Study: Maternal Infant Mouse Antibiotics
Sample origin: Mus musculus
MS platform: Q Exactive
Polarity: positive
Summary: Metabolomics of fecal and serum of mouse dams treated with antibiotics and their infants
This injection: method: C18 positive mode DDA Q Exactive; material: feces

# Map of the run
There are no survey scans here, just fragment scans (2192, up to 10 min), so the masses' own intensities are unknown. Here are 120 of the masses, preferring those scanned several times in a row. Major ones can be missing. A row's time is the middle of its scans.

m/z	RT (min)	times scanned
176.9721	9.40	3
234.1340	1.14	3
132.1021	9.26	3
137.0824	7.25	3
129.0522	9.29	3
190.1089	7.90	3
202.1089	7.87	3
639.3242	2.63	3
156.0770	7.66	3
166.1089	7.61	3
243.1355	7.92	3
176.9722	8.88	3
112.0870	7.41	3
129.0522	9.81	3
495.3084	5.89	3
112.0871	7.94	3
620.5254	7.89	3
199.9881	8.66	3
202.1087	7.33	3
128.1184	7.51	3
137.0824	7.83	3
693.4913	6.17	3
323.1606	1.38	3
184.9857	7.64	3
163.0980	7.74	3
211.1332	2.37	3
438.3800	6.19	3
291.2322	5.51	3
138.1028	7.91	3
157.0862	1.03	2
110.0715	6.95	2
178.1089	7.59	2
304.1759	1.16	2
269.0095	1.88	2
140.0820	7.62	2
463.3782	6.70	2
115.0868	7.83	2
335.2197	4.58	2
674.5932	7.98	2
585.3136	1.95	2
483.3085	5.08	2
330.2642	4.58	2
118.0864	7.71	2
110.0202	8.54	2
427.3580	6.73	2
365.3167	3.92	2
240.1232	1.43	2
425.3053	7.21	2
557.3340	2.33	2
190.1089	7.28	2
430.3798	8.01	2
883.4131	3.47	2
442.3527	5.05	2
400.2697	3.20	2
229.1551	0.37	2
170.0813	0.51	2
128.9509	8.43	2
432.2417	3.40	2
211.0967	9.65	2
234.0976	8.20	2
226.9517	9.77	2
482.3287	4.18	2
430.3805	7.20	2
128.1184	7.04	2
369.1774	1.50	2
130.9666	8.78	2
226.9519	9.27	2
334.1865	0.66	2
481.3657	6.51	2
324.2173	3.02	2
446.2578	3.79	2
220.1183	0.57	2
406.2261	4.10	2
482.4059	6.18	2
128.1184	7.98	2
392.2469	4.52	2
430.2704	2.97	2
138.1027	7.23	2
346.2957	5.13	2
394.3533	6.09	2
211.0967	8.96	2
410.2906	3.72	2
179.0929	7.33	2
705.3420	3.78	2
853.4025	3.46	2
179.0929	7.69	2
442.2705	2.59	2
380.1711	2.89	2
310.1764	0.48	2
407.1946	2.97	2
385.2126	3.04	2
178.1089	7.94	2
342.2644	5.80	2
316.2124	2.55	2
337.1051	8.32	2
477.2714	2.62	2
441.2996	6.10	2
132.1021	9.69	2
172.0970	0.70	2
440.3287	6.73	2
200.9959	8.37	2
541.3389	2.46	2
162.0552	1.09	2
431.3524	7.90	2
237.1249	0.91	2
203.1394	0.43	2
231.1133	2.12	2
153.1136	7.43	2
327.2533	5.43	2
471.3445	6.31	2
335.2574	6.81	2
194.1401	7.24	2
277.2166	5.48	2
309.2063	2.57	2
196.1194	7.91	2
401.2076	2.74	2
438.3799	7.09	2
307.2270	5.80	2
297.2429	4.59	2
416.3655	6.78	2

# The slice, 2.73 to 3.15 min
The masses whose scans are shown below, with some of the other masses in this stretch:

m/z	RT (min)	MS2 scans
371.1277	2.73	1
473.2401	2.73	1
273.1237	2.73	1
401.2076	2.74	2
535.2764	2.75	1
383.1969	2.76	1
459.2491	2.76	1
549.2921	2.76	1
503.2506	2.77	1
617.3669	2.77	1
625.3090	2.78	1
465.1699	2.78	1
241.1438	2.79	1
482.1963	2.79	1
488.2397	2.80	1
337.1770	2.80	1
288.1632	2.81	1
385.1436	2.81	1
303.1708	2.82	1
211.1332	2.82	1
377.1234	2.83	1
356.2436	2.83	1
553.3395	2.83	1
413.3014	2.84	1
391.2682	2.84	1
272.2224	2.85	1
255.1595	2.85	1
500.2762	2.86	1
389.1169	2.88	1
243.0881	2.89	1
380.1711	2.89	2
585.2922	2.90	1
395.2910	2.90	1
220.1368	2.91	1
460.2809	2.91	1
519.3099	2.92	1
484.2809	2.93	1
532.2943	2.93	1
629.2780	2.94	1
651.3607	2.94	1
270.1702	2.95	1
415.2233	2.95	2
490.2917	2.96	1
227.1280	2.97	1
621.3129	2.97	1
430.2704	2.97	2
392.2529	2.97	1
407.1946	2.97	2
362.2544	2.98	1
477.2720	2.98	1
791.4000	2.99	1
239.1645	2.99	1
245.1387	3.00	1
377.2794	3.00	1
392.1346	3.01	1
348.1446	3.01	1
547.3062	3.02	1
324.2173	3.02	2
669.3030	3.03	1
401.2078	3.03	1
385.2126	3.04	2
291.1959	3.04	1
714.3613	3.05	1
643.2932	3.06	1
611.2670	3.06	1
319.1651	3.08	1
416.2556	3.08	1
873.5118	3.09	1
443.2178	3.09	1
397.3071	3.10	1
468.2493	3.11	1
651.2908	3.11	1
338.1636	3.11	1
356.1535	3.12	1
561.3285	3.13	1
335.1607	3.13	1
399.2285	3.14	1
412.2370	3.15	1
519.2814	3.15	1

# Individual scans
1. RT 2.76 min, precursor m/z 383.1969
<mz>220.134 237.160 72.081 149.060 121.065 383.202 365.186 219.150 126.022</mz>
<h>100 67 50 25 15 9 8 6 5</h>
C22H27N2O4+; most likely C22H26N2O4 as [M+H]+. No structure assigned. Confidence 0.98.
Annotated peaks: 72.081 C4H10N+; 121.065 C8H9O+; 149.060 C9H9O2+; 219.150 C13H19N2O+; 220.134 C13H18NO2+; 237.160 C13H21N2O2+; 365.186 C22H25N2O3+ (loss of H2O)

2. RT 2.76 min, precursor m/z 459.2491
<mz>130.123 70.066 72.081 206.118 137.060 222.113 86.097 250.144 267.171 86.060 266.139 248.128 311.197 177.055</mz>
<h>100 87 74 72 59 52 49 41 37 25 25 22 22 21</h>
Tentative composition C25H35N2O6+. Confidence 0.53.
Annotated peaks: 70.066 C4H8N+; 72.081 C4H10N+; 86.060 C4H8NO+; 86.097 C5H12N+; 130.123 C7H16NO+; 137.060 C8H9O2+; 177.055 C10H9O3+; 206.118 C12H16NO2+; 222.113 C12H16NO3+; 248.128 C14H18NO3+; 250.144 C14H20NO3+; 266.139 C14H20NO4+; 267.171 C14H23N2O3+; 311.197 C16H27N2O4+

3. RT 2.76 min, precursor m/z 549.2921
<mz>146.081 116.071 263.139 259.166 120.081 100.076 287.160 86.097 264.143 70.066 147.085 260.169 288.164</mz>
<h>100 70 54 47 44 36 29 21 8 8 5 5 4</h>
Composition C27H41N4O8+; not identified further. Confidence 0.98.
Annotated peaks: 70.066 C4H8N+; 86.097 C5H12N+; 100.076 C5H10NO+; 116.071 C5H10NO2+; 120.081 C8H10N+; 146.081 C6H12NO3+; 259.166 C12H23N2O4+; 263.139 C14H19N2O3+; 287.160 C13H23N2O5+

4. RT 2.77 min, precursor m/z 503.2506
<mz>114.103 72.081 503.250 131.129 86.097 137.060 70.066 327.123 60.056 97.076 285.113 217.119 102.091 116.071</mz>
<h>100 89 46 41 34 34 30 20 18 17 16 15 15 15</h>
C25H35N4O7+; most likely C25H34N4O7 as [M+H]+. No structure assigned. Confidence 0.93.
Annotated peaks: 70.066 C4H8N+; 72.081 C4H10N+; 86.097 C5H12N+; 97.076 C5H9N2+; 102.091 C5H12NO+; 114.103 C5H12N3+; 116.071 C5H10NO2+; 131.129 C5H15N4+; 137.060 C8H9O2+; 217.119 C9H17N2O4+; 285.113 C17H17O4+; 327.123 C19H19O5+; 503.250 C25H35N4O7+ precursor

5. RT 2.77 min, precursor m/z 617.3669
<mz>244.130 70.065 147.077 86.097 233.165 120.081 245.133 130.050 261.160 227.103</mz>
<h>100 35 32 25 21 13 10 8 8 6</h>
Composition C31H49N6O7+; not identified further. Confidence 0.98.
Annotated peaks: 70.065 C4H8N+; 86.097 C5H12N+; 120.081 C8H10N+; 130.050 C5H8NO3+; 147.077 C5H11N2O3+; 227.103 C10H15N2O4+; 233.165 C14H21N2O+; 244.130 C10H18N3O4+; 261.160 C15H21N2O2+

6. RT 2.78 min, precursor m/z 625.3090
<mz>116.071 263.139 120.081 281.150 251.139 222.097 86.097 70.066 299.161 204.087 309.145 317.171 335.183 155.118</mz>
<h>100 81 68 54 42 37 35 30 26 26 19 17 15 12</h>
C29H45N4O11+; most likely C29H44N4O11 as [M+H]+. No structure assigned. Confidence 0.94.
Structure candidates for C29H44N4O11 [M+H]+, most likely first: CCC(C)C(NC(=O)C(CO)NCC(=O)C(O)C(O)C(O)CO)C(=O)NC(Cc1ccccc1)C(=O)N1CCCC1C(=O)O (in silico) 7%; CC(C)CC(NC(=O)C(CO)NCC(=O)C(O)C(O)C(O)CO)C(=O)NC(Cc1ccccc1)C(=O)N1CCCC1C(=O)O (in silico) 5%; other 88%
Annotated peaks: 70.066 C4H8N+; 86.097 C5H12N+; 116.071 C5H10NO2+; 120.081 C8H10N+; 155.118 C8H15N2O+; 204.087 C8H14NO5+; 222.097 C8H16NO6+; 251.139 C13H19N2O3+; 263.139 C14H19N2O3+; 281.150 C14H21N2O4+; 299.161 C14H23N2O5+; 309.145 C15H21N2O5+; 317.171 C14H25N2O6+; 335.183 C14H27N2O7+

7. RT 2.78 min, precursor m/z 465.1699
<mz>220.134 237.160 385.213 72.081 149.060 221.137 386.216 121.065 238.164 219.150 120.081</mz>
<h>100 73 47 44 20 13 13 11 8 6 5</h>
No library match. Ranked ion formulas (unconfirmed): C22H29N2O7S+ 0.40. Mass differences fit SO3 to 385.213. Low-mass fragments fit 121.065 C8H9O+, 72.081 C4H10N+.

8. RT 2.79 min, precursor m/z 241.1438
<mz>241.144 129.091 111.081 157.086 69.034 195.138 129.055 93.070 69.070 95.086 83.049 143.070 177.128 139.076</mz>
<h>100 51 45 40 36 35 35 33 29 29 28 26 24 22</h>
Composition C13H21O4+; not identified further. Confidence 1.00.
Annotated peaks: 69.034 C4H5O+; 69.070 C5H9+; 83.049 C5H7O+; 93.070 C7H9+; 95.086 C7H11+; 111.081 C7H11O+; 129.055 C6H9O3+; 129.091 C7H13O2+; 139.076 C8H11O2+; 143.070 C7H11O3+ (loss of C6H10O); 157.086 C8H13O3+ (loss of C5H8O); 177.128 C12H17O+ (loss of CH2O2 + H2O); 195.138 C12H19O2+ (loss of CH2O2); 241.144 C13H21O4+ precursor

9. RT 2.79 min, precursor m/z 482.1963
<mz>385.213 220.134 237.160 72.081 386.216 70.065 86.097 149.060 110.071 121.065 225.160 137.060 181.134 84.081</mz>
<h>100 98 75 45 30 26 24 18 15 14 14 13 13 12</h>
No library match. Ranked ion formulas (unconfirmed): C22H32N3O7S+ 0.51. The first would be C22H31N3O7S as [M+H]+. Under C22H32N3O7S+: assigned product ions: 385.213 C22H29N2O4+, 237.160 C13H21N2O2+, 225.160 C12H21N2O2+, 220.134 C13H18NO2+, 181.134 C10H17N2O+, 149.060 C9H9O2+, 137.060 C8H9O2+, 121.065 C8H9O+, 110.071 C5H8N3+, 86.097 C5H12N+, 84.081 C5H10N+, 72.081 C4H10N+, 70.065 C4H8N+.

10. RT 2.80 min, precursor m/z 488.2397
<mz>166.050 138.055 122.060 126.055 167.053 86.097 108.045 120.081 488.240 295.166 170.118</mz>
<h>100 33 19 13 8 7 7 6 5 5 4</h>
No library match. Ranked ion formulas (unconfirmed): C25H34N3O7+ 0.48. Low-mass fragments fit 138.055 C7H8NO2+, 126.055 C6H8NO2+, 122.060 C7H8NO+, 120.081 C8H10N+, 108.045 C6H6NO+, 86.097 C5H12N+.

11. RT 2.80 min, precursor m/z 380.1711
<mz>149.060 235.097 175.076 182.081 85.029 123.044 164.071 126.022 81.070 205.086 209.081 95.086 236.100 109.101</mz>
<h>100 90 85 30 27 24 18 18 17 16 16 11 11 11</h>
Composition C19H26NO7+; not identified further. Confidence 0.96.
Annotated peaks: 81.070 C6H9+; 85.029 C4H5O2+; 95.086 C7H11+; 109.101 C8H13+; 123.044 C7H7O2+; 149.060 C9H9O2+; 164.071 C9H10NO2+; 175.076 C11H11O2+; 182.081 C9H12NO3+; 205.086 C12H13O3+; 209.081 C11H13O4+; 235.097 C13H15O4+

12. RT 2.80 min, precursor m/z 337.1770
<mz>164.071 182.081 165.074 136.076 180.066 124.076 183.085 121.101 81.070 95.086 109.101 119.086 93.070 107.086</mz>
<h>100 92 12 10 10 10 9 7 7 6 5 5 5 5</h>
C17H25N2O5+; most likely C17H24N2O5 as [M+H]+. No structure assigned. This scan alone may not settle the call. Confidence 0.79.
Annotated peaks: 81.070 C6H9+; 93.070 C7H9+; 95.086 C7H11+; 107.086 C8H11+; 109.101 C8H13+; 119.086 C9H11+; 124.076 C7H10NO+; 136.076 C8H10NO+; 164.071 C9H10NO2+; 180.066 C9H10NO3+; 182.081 C9H12NO3+

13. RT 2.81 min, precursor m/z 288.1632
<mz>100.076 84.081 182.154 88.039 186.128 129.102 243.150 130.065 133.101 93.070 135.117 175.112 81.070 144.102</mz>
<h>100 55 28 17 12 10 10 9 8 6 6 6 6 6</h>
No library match. Ranked ion formulas (unconfirmed): C14H26NO3S+ 0.84. The first would be C14H25NO3S as [M+H]+. Under C14H26NO3S+: fragments: 186.128 C13H16N+, 182.154 C11H20NO+, 175.112 C12H15O+, 144.102 C7H14NO2+, 135.117 C10H15+, 133.101 C10H13+, 130.065 C9H8N+, 100.076 C5H10NO+, 93.070 C7H9+, 88.039 C3H6NO2+, 84.081 C5H10N+, 81.070 C6H9+.

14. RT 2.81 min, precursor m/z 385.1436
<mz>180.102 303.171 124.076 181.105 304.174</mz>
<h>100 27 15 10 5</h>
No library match. Ranked ion formulas (unconfirmed): C17H25N2O6S+ 0.21. Low-mass fragments fit 124.076 C7H10NO+.

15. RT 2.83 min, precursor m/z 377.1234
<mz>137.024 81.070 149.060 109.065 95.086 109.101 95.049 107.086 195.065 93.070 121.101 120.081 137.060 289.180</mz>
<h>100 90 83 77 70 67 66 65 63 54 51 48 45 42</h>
Formula C19H20O8 ([M+H]+), rings plus double bonds: 10. No structure assigned.
Annotated peaks: 81.070 C6H9+; 93.070 C7H9+; 95.049 C6H7O+; 95.086 C7H11+; 107.086 C8H11+; 109.065 C7H9O+; 109.101 C8H13+; 137.024 C7H5O3+; 137.060 C8H9O2+; 149.060 C9H9O2+; 195.065 C10H11O4+

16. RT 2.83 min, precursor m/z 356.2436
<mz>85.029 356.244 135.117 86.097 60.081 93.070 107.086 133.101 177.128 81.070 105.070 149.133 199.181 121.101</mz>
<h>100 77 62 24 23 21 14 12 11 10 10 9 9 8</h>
[M+H]+ of CAR 12:2;O, C19H33NO5 (rule-based lipid annotation).
Annotated peaks: 60.081 C3H10N+; 81.070 C6H9+; 85.029 C4H5O2+; 86.097 C5H12N+; 93.070 C7H9+; 105.070 C8H9+; 107.086 C8H11+; 133.101 C10H13+; 135.117 C10H15+; 149.133 C11H17+; 177.128 C12H17O+; 356.244 C19H34NO5+ precursor

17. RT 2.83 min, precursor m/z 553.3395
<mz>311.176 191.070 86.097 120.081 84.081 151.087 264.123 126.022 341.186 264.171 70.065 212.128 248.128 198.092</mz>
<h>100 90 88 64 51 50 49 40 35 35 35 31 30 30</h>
C31H45N4O5+; most likely C31H44N4O5 as [M+H]+. No structure assigned. This scan alone may not settle the call. Confidence 0.87.
Annotated peaks: 70.065 C4H8N+; 84.081 C5H10N+; 86.097 C5H12N+; 120.081 C8H10N+; 151.087 C8H11N2O+; 191.070 C11H11O3+; 198.092 C13H12NO+; 212.128 C11H18NO3+; 248.128 C14H18NO3+; 264.123 C14H18NO4+; 264.171 C14H22N3O2+; 311.176 C19H23N2O2+; 341.186 C20H25N2O3+

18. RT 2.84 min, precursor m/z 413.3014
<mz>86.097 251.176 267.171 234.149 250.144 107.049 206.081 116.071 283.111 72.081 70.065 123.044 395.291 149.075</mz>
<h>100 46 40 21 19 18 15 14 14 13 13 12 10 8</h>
Tentative composition C22H41N2O5+. Confidence 0.78.
Annotated peaks: 70.065 C4H8N+; 72.081 C4H10N+; 86.097 C5H12N+; 107.049 C7H7O+; 116.071 C5H10NO2+; 123.044 C7H7O2+; 206.081 C11H12NO3+; 251.176 C14H23N2O2+; 267.171 C14H23N2O3+; 395.291 C22H39N2O4+ (loss of H2O)

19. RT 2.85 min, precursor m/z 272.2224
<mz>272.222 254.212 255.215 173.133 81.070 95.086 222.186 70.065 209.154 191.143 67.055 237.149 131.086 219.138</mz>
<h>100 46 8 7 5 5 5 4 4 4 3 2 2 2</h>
C15H30NO3+; most likely C15H29NO3 as [M+H]+. No structure assigned. Confidence 0.96.
Structure candidates for C15H29NO3 [M+H]+, most likely first: COC(=O)CCCCCCCC1CCC(O)C(C)N1 40%; other 60%
Annotated peaks: 67.055 C5H7+; 70.065 C4H8N+; 81.070 C6H9+; 95.086 C7H11+; 131.086 C10H11+; 173.133 C13H17+; 191.143 C13H19O+; 209.154 C13H21O2+; 222.186 C14H24NO+; 254.212 C15H28NO2+ (loss of H2O); 272.222 C15H30NO3+ precursor

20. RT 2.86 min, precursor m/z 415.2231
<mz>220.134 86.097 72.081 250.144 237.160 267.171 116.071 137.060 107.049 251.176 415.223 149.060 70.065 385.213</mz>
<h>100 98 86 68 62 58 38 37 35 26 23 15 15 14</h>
C23H31N2O5+; most likely C23H30N2O5 as [M+H]+. No structure assigned. Confidence 0.97. Class: Phenols.
Structure candidates for C23H30N2O5 [M+H]+, most likely first: COc1cc(CCC(=O)NCCCCNC(=O)CCc2ccc(O)cc2)ccc1O (in silico) 21%; other 79%
Annotated peaks: 70.065 C4H8N+; 72.081 C4H10N+; 86.097 C5H12N+; 107.049 C7H7O+; 116.071 C5H10NO2+; 137.060 C8H9O2+; 149.060 C9H9O2+; 220.134 C13H18NO2+; 237.160 C13H21N2O2+; 250.144 C14H20NO3+; 251.176 C14H23N2O2+; 267.171 C14H23N2O3+; 385.213 C22H29N2O4+ (loss of CH2O); 415.223 C23H31N2O5+ precursor

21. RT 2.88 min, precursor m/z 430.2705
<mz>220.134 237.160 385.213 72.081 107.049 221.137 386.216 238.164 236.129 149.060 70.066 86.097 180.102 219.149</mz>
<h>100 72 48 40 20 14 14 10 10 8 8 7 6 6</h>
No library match. Ranked ion formulas (unconfirmed): C24H36N3O4+ 0.63. The first would be C24H35N3O4 as [M+H]+. Under C24H36N3O4+: fragments: 385.213 C22H29N2O4+, 237.160 C13H21N2O2+, 236.129 C13H18NO3+, 220.134 C13H18NO2+, 219.149 C13H19N2O+, 180.102 C10H14NO2+, 149.060 C9H9O2+, 107.049 C7H7O+, 86.097 C5H12N+, 72.081 C4H10N+, 70.066 C4H8N+. Mass differences fit C2H7N to 385.213.

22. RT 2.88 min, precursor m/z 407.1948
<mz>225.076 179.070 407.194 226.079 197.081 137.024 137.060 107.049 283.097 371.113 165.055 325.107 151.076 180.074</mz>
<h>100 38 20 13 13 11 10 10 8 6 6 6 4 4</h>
C22H28N2NaO4+; most likely C22H28N2O4 as [M+Na]+. No structure assigned. This ion alone may not settle the call. Confidence 0.86.
Annotated peaks: 107.049 C7H7O+; 137.024 C7H5O3+; 137.060 C8H9O2+; 151.076 C9H11O2+; 165.055 C9H9O3+; 179.070 C10H11O3+; 197.081 C10H13O4+; 225.076 C12H12NNaO2+•; 283.097 C17H15O4+; 407.194 C22H28N2NaO4+ precursor

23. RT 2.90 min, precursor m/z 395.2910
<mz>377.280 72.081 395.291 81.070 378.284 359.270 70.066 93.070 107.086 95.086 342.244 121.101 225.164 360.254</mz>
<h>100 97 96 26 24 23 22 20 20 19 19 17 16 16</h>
C22H39N2O4+; most likely C22H38N2O4 as [M+H]+. No structure assigned. Confidence 0.94.
Annotated peaks: 70.066 C4H8N+; 72.081 C4H10N+; 81.070 C6H9+; 93.070 C7H9+; 95.086 C7H11+; 107.086 C8H11+; 342.244 C22H32NO2+ (loss of 2 H2O + NH3); 359.270 C22H35N2O2+ (loss of 2 H2O); 360.254 C22H34NO3+ (loss of H2O + NH3); 377.280 C22H37N2O3+ (loss of H2O); 395.291 C22H39N2O4+ precursor

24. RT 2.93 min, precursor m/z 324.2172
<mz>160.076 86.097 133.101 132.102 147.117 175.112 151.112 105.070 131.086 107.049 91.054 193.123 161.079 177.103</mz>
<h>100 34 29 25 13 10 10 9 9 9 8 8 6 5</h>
[M+H]+ of C18H29NO4; probably JA-L-Ile, CCC=CCC1C(=O)CCC1CC(=O)NC(C(=O)O)C(C)CC or a near isomer. Confidence 0.86.
Structure candidates for C18H29NO4 [M+H]+, most likely first: JA-L-Ile, CCC=CCC1C(=O)CCC1CC(=O)NC(C(=O)O)C(C)CC 44%; CCC=CCC1C(=O)CCC1CC(=O)NC(CC(C)C)C(=O)O 19%; other 37%
Annotated peaks: 86.097 C5H12N+; 91.054 C7H7+; 105.070 C8H9+; 107.049 C7H7O+; 131.086 C10H11+; 132.102 C6H14NO2+; 133.101 C10H13+; 147.117 C11H15+; 151.112 C10H15O+; 160.076 C10H10NO+; 175.112 C12H15O+; 193.123 C12H17O2+

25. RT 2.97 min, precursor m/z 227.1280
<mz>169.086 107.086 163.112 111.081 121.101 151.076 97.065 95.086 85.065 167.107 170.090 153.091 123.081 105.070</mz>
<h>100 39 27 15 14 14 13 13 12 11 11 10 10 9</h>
Composition C12H19O4+; not identified further. Confidence 0.99.
Annotated peaks: 85.065 C5H9O+; 95.086 C7H11+; 97.065 C6H9O+; 105.070 C8H9+; 107.086 C8H11+; 111.081 C7H11O+; 123.081 C8H11O+; 151.076 C9H11O2+ (loss of C3H8O2); 153.091 C9H13O2+ (loss of C3H6O2); 163.112 C11H15O+ (loss of CH2O2 + H2O); 167.107 C10H15O2+ (loss of C2H4O2); 169.086 C9H13O3+ (loss of C3H6O)

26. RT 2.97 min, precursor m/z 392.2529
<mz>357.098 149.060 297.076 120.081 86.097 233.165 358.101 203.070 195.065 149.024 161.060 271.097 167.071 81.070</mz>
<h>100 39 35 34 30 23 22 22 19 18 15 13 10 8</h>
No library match. No confident formula. Low-mass fragments fit 167.071 C9H11O3+, 120.081 C8H10N+, 86.097 C5H12N+, 81.070 C6H9+.

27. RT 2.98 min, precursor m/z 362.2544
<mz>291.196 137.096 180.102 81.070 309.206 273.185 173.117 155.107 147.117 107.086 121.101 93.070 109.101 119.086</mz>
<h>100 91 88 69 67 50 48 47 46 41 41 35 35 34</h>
Composition C18H36NO6+; not identified further. Confidence 1.00.
Annotated peaks: 81.070 C6H9+; 93.070 C7H9+; 107.086 C8H11+; 109.101 C8H13+; 119.086 C9H11+; 137.096 C9H13O+; 147.117 C11H15+; 155.107 C9H15O2+; 173.117 C9H17O3+; 180.102 C10H14NO2+; 273.185 C18H25O2+; 291.196 C18H27O3+; 309.206 C18H29O4+ (loss of 2 H2O + NH3)

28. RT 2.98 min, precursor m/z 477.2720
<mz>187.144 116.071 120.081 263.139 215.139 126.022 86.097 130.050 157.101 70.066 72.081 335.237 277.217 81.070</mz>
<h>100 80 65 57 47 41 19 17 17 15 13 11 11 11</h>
Tentative composition C24H37N4O6+. Confidence 0.58.
Annotated peaks: 70.066 C4H8N+; 72.081 C4H10N+; 81.070 C6H9+; 86.097 C5H12N+; 116.071 C5H10NO2+; 120.081 C8H10N+; 130.050 C5H8NO3+; 157.101 C12H13+; 187.144 C9H19N2O2+; 215.139 C10H19N2O3+; 263.139 C14H19N2O3+; 277.217 C18H29O2+

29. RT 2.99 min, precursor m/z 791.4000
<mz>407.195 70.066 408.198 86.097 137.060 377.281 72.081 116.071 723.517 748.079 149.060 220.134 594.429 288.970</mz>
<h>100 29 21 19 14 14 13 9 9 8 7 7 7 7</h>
Elutes with scan 22, and the two masses fit one molecule, C22H28N2O4, as [M+Na]+ there and [2M+Na]+ here. That would make the ion C44H56N4NaO8+.
Annotated peaks: 70.066 C4H8N+; 72.081 C4H10N+; 86.097 C5H12N+; 116.071 C5H10NO2+; 137.060 C8H9O2+; 149.060 C9H9O2+; 220.134 C13H18NO2+; 377.281 C22H37N2O3+; 407.195 C22H28N2NaO4+

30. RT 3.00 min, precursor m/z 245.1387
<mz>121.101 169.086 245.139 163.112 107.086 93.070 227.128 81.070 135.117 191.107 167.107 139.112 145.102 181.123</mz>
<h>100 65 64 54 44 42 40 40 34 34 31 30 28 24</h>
C12H21O5+; most likely C12H20O5 as [M+H]+. No structure assigned. Confidence 0.90.
Annotated peaks: 81.070 C6H9+; 93.070 C7H9+; 107.086 C8H11+; 135.117 C10H15+; 139.112 C9H15O+; 145.102 C11H13+; 163.112 C11H15O+; 167.107 C10H15O2+ (loss of C2H6O3); 169.086 C9H13O3+ (loss of C3H8O2); 181.123 C11H17O2+ (loss of CH2O2 + H2O); 191.107 C12H15O2+ (loss of 3 H2O); 227.128 C12H19O4+ (loss of H2O); 245.139 C12H21O5+ precursor

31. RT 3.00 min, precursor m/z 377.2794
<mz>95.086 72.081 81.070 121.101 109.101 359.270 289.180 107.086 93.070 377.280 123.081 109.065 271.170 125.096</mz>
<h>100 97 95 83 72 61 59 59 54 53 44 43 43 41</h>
Tentative composition C22H37N2O3+. This ion alone may not settle the call. Confidence 0.62.
Annotated peaks: 72.081 C4H10N+; 81.070 C6H9+; 93.070 C7H9+; 95.086 C7H11+; 107.086 C8H11+; 109.065 C7H9O+; 109.101 C8H13+; 123.081 C8H11O+; 125.096 C8H13O+; 289.180 C18H25O3+ (loss of C4H12N2); 359.270 C22H35N2O2+ (loss of H2O); 377.280 C22H37N2O3+ precursor

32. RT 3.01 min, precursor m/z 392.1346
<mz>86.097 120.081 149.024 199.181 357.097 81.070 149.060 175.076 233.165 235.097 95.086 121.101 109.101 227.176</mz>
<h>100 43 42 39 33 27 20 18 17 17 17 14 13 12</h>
Tentative composition C19H22NO8+. Confidence 0.88.
Annotated peaks: 81.070 C6H9+; 95.086 C7H11+; 109.101 C8H13+; 149.024 C8H5O3+; 149.060 C9H9O2+; 175.076 C11H11O2+; 235.097 C13H15O4+; 357.097 C19H17O7+ (loss of H2O + NH3)

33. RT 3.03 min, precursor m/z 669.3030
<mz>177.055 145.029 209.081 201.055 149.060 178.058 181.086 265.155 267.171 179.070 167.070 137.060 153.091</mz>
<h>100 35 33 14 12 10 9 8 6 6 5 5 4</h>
Tentative composition C35H45N2O11+. Confidence 0.78.
Annotated peaks: 137.060 C8H9O2+; 145.029 C9H5O2+; 149.060 C9H9O2+; 153.091 C9H13O2+; 167.070 C9H11O3+; 177.055 C10H9O3+; 179.070 C10H11O3+; 181.086 C10H13O3+; 201.055 C12H9O3+; 209.081 C11H13O4+; 265.155 C14H21N2O3+; 267.171 C14H23N2O3+

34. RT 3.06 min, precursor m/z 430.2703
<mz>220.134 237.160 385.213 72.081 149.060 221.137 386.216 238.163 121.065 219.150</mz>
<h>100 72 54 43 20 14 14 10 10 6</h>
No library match. Ranked ion formulas (unconfirmed): C24H36N3O4+ 0.80. The first would be C24H35N3O4 as [M+H]+. Under C24H36N3O4+: assigned ions: 385.213 C22H29N2O4+, 237.160 C13H21N2O2+, 220.134 C13H18NO2+, 219.150 C13H19N2O+, 149.060 C9H9O2+, 121.065 C8H9O+, 72.081 C4H10N+. Mass differences fit C2H7N to 385.213.

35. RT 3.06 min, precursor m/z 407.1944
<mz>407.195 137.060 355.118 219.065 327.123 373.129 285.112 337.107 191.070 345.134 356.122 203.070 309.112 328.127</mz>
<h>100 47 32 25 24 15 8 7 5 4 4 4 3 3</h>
C22H28N2NaO4+; most likely C22H28N2O4 as [M+Na]+. No structure assigned. This ion alone may not settle the call. Confidence 0.89.
Annotated peaks: 137.060 C8H9O2+; 191.070 C11H11O3+; 203.070 C12H11O3+; 219.065 C12H11O4+; 285.112 C17H17O4+; 309.112 C19H17O4+; 407.195 C22H28N2NaO4+ precursor

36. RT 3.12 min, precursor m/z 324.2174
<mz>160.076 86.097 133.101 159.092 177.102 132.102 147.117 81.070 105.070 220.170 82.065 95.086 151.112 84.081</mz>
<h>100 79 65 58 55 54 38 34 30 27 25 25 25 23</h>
Tentatively CCC=CCC1C(=O)CCC1CC(=O)NC(CC(C)C)C(=O)O or a related isomer (C18H29NO4, [M+H]+). Confidence 0.50.
Annotated peaks: 81.070 C6H9+; 82.065 C5H8N+; 84.081 C5H10N+; 86.097 C5H12N+; 95.086 C7H11+; 105.070 C8H9+; 132.102 C6H14NO2+; 133.101 C10H13+; 147.117 C11H15+; 151.112 C10H15O+; 160.076 C10H10NO+; 220.170 C14H22NO+

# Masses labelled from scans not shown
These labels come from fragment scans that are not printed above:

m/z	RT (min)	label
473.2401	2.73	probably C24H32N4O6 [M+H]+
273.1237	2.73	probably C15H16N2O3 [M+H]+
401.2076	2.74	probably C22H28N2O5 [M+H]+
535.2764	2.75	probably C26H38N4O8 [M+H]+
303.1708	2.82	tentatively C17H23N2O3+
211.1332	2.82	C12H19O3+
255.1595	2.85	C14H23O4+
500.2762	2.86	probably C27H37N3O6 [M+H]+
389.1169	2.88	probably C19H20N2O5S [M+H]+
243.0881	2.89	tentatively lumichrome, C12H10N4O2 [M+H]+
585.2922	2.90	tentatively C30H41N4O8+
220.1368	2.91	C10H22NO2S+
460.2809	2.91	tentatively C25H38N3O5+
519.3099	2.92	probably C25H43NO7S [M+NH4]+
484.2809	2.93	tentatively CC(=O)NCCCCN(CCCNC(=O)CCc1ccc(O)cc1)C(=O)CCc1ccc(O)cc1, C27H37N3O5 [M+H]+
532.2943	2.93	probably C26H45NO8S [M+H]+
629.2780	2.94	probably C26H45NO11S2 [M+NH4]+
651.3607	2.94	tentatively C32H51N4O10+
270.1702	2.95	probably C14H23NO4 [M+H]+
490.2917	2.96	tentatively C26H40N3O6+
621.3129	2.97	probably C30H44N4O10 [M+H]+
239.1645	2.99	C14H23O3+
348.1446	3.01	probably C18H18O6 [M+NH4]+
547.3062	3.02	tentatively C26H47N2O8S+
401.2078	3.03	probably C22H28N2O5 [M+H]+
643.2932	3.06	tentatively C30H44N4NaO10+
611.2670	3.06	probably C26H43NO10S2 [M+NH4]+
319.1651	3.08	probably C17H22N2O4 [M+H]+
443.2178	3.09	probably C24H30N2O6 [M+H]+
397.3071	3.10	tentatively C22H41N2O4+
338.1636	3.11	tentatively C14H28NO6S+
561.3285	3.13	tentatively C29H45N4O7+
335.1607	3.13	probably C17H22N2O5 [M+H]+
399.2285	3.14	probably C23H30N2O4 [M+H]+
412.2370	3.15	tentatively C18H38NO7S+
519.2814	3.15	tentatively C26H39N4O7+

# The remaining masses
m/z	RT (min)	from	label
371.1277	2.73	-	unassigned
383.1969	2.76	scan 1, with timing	probably [M+H-H2O]+ of the molecule that gives 401.2076 (C22H28N2O5)
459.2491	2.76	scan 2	tentatively C25H35N2O6+
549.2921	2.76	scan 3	C27H41N4O8+
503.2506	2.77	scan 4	probably C25H34N4O7 [M+H]+
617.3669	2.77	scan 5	C31H49N6O7+
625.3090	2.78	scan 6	probably C29H44N4O11 [M+H]+
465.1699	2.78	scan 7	unassigned
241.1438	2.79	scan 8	C13H21O4+
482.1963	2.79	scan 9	unassigned
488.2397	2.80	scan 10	unassigned
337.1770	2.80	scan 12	probably C17H24N2O5 [M+H]+
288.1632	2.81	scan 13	unassigned
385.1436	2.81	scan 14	unassigned
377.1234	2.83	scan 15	probably C19H20O8 [M+H]+
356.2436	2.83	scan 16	CAR 12:2;O, C19H33NO5 [M+H]+
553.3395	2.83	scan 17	probably C31H44N4O5 [M+H]+
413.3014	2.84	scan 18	tentatively C22H41N2O5+
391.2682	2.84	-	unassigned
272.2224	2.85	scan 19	probably C15H29NO3 [M+H]+
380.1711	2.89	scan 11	C19H26NO7+
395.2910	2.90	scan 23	probably C22H38N2O4 [M+H]+
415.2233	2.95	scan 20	probably C23H30N2O5 [M+H]+
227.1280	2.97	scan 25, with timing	probably [M+H-H2O]+ of the molecule that gives 245.1387 (C12H20O5)
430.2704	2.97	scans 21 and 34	unassigned
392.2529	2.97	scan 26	unassigned
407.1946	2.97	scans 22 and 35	probably C22H28N2O4 [M+Na]+
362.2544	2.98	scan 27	C18H36NO6+
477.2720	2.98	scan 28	tentatively C24H37N4O6+
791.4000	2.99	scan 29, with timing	probably [2M+Na]+ of the molecule that gives 407.1946 (C22H28N2O4)
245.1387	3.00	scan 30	probably C12H20O5 [M+H]+
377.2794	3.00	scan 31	tentatively C22H37N2O3+
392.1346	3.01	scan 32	tentatively C19H22NO8+
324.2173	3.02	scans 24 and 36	likely JA-L-Ile or an isomer, C18H29NO4 [M+H]+
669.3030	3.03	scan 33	tentatively C35H45N2O11+
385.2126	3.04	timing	probably [M+H]+ of the molecule that gives 407.1946 (C22H28N2O4)
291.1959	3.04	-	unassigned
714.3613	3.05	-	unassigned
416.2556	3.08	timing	probably [M+NH4]+ of the molecule that gives 399.2285 (C23H30N2O4)
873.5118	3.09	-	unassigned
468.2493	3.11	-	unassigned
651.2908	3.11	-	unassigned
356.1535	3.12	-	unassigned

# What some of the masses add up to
- At 2.74 min, 2 masses probably come from one molecule, C22H28N2O5: 401.2076 [M+H]+ and 383.1969 [M+H-H2O]+.
- At 2.97 min, 3 masses probably come from one molecule, C22H28N2O4: 407.1946 [M+Na]+, 385.2126 [M+H]+ and 791.4000 [2M+Na]+.
- At 3.00 min, 2 masses probably come from one molecule, C12H20O5: 245.1387 [M+H]+ and 227.1280 [M+H-H2O]+.
- At 3.14 min, 2 masses probably come from one molecule, C23H30N2O4: 399.2285 [M+H]+ and 416.2556 [M+NH4]+.